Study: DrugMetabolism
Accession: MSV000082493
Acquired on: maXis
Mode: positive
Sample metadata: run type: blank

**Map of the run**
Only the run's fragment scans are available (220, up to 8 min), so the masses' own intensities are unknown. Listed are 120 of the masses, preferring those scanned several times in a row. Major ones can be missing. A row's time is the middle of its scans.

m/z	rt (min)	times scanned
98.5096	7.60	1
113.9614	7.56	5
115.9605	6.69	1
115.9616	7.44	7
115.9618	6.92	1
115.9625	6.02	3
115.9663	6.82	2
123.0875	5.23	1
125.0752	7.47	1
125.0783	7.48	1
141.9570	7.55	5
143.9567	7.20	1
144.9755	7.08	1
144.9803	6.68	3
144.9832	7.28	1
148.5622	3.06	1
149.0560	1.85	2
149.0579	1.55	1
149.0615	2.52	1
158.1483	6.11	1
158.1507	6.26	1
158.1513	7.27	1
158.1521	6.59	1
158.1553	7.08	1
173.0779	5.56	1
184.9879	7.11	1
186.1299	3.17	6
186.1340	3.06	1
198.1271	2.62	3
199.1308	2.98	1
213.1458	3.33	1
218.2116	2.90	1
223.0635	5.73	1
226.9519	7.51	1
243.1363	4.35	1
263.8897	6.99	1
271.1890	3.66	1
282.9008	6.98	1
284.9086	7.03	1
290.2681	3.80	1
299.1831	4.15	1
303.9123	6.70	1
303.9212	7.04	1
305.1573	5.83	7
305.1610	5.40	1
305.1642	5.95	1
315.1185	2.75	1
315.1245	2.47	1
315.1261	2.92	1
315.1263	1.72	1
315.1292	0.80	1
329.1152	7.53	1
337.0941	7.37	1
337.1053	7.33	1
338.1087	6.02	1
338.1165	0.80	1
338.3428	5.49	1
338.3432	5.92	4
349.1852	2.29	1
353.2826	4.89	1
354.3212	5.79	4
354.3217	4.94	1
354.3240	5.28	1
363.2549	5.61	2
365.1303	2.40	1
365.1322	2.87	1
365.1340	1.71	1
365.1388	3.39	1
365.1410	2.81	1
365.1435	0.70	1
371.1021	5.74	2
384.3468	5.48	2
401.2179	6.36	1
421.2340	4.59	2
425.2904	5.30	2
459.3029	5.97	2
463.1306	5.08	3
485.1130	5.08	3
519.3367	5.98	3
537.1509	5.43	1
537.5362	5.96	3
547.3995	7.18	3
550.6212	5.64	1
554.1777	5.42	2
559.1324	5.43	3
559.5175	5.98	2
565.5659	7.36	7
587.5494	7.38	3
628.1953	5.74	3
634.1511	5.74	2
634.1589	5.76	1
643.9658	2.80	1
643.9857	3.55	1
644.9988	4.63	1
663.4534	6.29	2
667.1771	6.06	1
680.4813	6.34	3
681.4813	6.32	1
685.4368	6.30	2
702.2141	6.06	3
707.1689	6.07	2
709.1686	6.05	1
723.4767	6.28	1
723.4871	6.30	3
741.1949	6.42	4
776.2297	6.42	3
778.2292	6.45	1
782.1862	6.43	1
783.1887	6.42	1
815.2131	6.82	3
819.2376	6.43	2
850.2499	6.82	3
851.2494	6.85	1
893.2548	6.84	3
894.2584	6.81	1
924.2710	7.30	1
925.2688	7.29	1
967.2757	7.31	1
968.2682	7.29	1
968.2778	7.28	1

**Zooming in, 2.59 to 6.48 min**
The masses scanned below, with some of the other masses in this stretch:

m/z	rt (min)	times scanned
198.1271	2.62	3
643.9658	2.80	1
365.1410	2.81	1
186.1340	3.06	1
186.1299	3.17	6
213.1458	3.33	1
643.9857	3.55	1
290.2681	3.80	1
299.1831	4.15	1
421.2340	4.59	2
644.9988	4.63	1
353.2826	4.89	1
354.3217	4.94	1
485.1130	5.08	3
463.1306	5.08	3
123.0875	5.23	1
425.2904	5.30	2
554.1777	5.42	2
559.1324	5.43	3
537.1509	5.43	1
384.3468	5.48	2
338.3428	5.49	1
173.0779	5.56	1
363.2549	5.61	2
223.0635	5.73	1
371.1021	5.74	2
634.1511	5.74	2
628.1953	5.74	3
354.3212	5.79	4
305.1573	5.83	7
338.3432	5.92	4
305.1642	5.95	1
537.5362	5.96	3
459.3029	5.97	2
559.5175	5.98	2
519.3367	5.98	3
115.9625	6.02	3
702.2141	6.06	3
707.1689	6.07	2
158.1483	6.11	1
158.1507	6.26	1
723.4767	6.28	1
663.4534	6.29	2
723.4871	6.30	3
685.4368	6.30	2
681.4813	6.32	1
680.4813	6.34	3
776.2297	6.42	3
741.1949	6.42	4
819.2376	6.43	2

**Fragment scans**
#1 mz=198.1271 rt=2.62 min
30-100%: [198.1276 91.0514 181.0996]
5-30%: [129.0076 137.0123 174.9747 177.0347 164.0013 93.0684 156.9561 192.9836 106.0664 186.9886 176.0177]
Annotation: The ion is C14H16N+.

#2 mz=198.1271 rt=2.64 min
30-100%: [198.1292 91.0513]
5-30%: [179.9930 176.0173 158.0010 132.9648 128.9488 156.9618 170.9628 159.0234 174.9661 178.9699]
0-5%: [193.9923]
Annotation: The ion is C14H16N+. A better scan would help confirm this.

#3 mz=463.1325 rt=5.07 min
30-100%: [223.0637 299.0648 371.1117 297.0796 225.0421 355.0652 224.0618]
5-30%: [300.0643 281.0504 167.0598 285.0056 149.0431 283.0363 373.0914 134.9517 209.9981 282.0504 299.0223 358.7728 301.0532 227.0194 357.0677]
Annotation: No confident formula. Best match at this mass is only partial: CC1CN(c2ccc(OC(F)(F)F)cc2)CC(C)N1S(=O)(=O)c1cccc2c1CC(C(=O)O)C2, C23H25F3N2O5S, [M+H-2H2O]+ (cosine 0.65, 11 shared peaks).

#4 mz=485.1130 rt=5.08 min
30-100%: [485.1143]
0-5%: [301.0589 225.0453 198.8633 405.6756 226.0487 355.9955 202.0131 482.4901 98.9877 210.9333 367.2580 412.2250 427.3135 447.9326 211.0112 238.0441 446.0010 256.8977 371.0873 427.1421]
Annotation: Ion formula probably C23H21F3N2NaO3S+. Another ion of the same compound would help confirm this.

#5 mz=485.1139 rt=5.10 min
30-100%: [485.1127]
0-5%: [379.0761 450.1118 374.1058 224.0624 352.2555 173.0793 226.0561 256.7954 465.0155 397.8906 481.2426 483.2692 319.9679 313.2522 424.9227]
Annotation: Ion formula probably C23H21F3N2NaO3S+. Another ion of the same compound would help confirm this. Estimated probability 0.81.

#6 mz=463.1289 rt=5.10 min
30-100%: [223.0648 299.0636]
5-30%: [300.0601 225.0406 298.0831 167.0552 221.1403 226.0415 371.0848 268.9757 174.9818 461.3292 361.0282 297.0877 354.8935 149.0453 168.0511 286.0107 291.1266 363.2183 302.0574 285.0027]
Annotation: Reads as siloxane background ion. Estimated probability 0.83.

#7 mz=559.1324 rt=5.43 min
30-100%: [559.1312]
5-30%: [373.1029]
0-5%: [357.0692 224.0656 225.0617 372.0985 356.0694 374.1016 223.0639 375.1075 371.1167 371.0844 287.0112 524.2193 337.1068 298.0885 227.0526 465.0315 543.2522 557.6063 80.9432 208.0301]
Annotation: Ion formula probably C23H21F6N6O2S+. Estimated probability 0.58.
Candidates for C23H20F6N6O2S [M+H]+, with the chance of each: Cc1cc(C)nc(NS(=O)(=O)c2ccc(N3C(N)=C(C#N)C(C(F)(F)F)(C(F)(F)F)C4=C3CCC4)cc2)n1: 0.21 | not listed: 0.79

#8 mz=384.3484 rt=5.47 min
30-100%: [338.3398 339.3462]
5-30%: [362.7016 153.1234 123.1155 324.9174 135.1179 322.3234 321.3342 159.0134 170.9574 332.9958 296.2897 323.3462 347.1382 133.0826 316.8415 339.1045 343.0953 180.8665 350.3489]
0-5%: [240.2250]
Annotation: Ion formula probably C23H46NO3+. Estimated probability 0.80.
Peak assignments: 338.3398 C22H44NO+ loss of CH2O2 | 135.1179 C10H15+ | 123.1155 C9H15+

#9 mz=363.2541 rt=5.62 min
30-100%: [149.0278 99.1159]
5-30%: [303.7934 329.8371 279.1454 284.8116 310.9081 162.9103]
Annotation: Ion formula probably C22H35O4+. A better scan would help confirm this. Much of the strong signal is not assigned to this ion.

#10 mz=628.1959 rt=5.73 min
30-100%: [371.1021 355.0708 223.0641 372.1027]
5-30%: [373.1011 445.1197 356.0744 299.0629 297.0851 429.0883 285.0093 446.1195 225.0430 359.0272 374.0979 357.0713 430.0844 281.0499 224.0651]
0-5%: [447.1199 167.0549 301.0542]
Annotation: Reads as siloxane background ion. Estimated probability 0.95.

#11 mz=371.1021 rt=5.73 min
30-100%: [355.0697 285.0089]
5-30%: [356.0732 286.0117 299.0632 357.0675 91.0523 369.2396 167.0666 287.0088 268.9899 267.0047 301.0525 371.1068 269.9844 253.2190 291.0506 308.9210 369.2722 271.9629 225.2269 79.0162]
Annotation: Reads as siloxane background ion. Estimated probability 0.95.

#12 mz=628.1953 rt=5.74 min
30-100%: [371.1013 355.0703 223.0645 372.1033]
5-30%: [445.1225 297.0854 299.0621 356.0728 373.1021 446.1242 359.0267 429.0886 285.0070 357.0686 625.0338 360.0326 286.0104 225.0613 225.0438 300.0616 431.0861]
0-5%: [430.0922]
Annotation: Reads as siloxane background ion. Estimated probability 0.95.

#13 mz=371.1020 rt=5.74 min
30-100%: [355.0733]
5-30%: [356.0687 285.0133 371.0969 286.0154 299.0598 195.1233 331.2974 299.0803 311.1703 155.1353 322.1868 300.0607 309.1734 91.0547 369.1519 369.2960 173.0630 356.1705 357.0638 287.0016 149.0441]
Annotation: Reads as siloxane background ion. Estimated probability 0.95.

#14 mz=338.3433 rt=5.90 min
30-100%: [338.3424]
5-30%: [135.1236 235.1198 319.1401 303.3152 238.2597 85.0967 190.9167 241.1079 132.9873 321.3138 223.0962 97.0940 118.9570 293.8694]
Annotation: The ion is C22H44NO+. A better scan would help confirm this.

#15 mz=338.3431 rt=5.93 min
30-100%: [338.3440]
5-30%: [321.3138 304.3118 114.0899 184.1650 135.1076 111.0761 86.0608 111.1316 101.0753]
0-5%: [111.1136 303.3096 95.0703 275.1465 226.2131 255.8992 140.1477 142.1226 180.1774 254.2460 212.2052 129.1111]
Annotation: Ion formula probably C22H44NO+.

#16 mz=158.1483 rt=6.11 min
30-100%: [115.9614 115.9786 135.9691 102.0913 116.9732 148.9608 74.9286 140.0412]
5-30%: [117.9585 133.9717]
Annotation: Reads as inorganic or metal-containing ion. A better scan would help confirm this. Estimated probability 0.62.

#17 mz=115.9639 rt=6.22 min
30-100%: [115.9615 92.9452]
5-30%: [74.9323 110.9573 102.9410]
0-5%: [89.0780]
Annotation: Reads as inorganic or metal-containing ion. A better scan would help confirm this. Estimated probability 0.78.

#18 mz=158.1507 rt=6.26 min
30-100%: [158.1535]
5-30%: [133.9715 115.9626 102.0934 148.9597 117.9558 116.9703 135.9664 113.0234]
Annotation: Reads as inorganic or metal-containing ion. Estimated probability 0.80.

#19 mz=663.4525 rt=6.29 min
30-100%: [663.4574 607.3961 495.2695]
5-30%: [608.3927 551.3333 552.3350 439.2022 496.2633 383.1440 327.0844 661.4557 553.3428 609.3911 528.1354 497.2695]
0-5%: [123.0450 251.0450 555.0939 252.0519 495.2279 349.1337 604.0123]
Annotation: The ion is C42H64O4P+.

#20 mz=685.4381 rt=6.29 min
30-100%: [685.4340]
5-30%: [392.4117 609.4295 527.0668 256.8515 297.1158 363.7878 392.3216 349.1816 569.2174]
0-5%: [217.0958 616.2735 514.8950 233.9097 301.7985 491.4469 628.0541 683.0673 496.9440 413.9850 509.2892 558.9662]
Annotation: The ion is C42H63NaO4P+. Another ion of the same compound would help confirm this.

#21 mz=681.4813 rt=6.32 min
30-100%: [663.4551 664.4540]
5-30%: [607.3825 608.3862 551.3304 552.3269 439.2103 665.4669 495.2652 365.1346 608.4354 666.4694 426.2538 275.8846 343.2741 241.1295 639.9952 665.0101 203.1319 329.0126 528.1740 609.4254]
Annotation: Tentatively Tris(2,4-di-tert-butylphenyl)phosphate, CC(C)(C)c1ccc(OP(=O)(Oc2ccc(C(C)(C)C)cc2C(C)(C)C)Oc2ccc(C(C)(C)C)cc2C(C)(C)C)c(C(C)(C)C)c1 (C42H63O4P, [M+NH4]+). The selected precursor is its M+1 isotope peak. Estimated probability 0.62.

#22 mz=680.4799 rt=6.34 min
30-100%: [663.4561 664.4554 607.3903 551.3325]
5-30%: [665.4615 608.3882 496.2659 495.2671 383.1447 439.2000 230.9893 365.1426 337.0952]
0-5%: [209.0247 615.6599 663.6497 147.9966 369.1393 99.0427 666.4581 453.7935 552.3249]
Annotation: Tentatively Tris(2,4-di-tert-butylphenyl)phosphate, CC(C)(C)c1ccc(OP(=O)(Oc2ccc(C(C)(C)C)cc2C(C)(C)C)Oc2ccc(C(C)(C)C)cc2C(C)(C)C)c(C(C)(C)C)c1 (C42H63O4P, [M+NH4]+). Estimated probability 0.63.
Peak assignments: 663.4561 C42H64O4P+ loss of NH3 | 608.3882 C37H55NO4P+ loss of C5H12 | 607.3903 C38H56O4P+ loss of C4H11N | 552.3249 C33H47NO4P+ | 495.2671 C30H40O4P+ | 439.2000 C26H32O4P+ | 337.0952 C20H18O3P+
Candidates for C42H63O4P [M+NH4]+, with the chance of each: Tris(2,4-di-tert-butylphenyl)phosphate, CC(C)(C)c1ccc(OP(=O)(Oc2ccc(C(C)(C)C)cc2C(C)(C)C)Oc2ccc(C(C)(C)C)cc2C(C)(C)C)c(C(C)(C)C)c1: 0.63 | not listed: 0.37

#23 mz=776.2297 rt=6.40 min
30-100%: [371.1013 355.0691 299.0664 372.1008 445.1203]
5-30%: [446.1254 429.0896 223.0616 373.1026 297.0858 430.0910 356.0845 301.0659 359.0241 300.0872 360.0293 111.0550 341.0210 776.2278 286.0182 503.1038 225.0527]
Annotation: Reads as siloxane background ion. A better scan would help confirm this. Estimated probability 0.93.

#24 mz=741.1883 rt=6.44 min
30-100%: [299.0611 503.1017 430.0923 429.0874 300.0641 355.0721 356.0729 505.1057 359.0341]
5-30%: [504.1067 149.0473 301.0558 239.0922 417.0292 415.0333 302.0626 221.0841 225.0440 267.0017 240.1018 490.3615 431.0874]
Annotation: Reads as siloxane background ion. Estimated probability 0.95.

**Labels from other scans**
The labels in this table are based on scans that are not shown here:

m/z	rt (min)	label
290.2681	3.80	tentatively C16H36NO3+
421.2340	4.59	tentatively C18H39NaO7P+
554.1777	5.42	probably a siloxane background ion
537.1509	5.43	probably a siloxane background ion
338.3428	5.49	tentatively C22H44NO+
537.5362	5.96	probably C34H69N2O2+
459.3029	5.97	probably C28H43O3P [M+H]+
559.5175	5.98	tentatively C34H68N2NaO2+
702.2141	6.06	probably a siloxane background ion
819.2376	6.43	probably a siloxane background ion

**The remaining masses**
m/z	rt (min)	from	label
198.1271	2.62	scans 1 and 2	probably C14H16N+
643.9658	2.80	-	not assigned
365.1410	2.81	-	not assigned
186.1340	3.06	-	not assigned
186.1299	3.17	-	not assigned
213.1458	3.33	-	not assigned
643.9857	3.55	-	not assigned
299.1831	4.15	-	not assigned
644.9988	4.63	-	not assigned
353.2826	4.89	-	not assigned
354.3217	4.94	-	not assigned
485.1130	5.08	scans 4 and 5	tentatively C23H21F3N2NaO3S+
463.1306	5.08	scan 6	probably a siloxane background ion
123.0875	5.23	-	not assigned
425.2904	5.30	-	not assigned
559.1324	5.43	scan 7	tentatively C23H21F6N6O2S+
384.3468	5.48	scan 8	tentatively C23H46NO3+
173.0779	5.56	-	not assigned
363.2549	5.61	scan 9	tentatively C22H35O4+ (the spectrum may be mixed)
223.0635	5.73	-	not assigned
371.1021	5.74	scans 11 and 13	probably a siloxane background ion
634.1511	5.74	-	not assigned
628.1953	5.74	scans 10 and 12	probably a siloxane background ion
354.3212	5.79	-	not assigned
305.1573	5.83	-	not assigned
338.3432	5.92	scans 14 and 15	probably C22H44NO+
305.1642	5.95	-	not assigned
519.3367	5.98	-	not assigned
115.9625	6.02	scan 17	probably an inorganic or metal-containing ion
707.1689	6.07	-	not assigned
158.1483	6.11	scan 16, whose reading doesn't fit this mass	not assigned
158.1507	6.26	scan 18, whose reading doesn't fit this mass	not assigned
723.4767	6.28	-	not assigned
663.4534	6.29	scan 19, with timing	probably [M+H]+ of the molecule that gives 680.4813 (tentatively Tris(2,4-di-tert-butylphenyl)phosphate), usually a lab contaminant
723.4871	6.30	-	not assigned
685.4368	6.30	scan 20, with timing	probably [M+Na]+ of the molecule that gives 680.4813 (tentatively Tris(2,4-di-tert-butylphenyl)phosphate), usually a lab contaminant
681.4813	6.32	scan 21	perhaps an isotope peak of C42H67NO4P+
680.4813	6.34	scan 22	tentatively Tris(2,4-di-tert-butylphenyl)phosphate, C42H63O4P [M+NH4]+, usually a lab contaminant
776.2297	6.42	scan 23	probably a siloxane background ion
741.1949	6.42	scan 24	probably a siloxane background ion

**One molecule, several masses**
- At 6.34 min, 3 masses probably come from one molecule, tentatively Tris(2,4-di-tert-butylphenyl)phosphate (C42H63O4P), usually a lab contaminant: 680.4813 [M+NH4]+, 663.4534 [M+H]+ and 685.4368 [M+Na]+.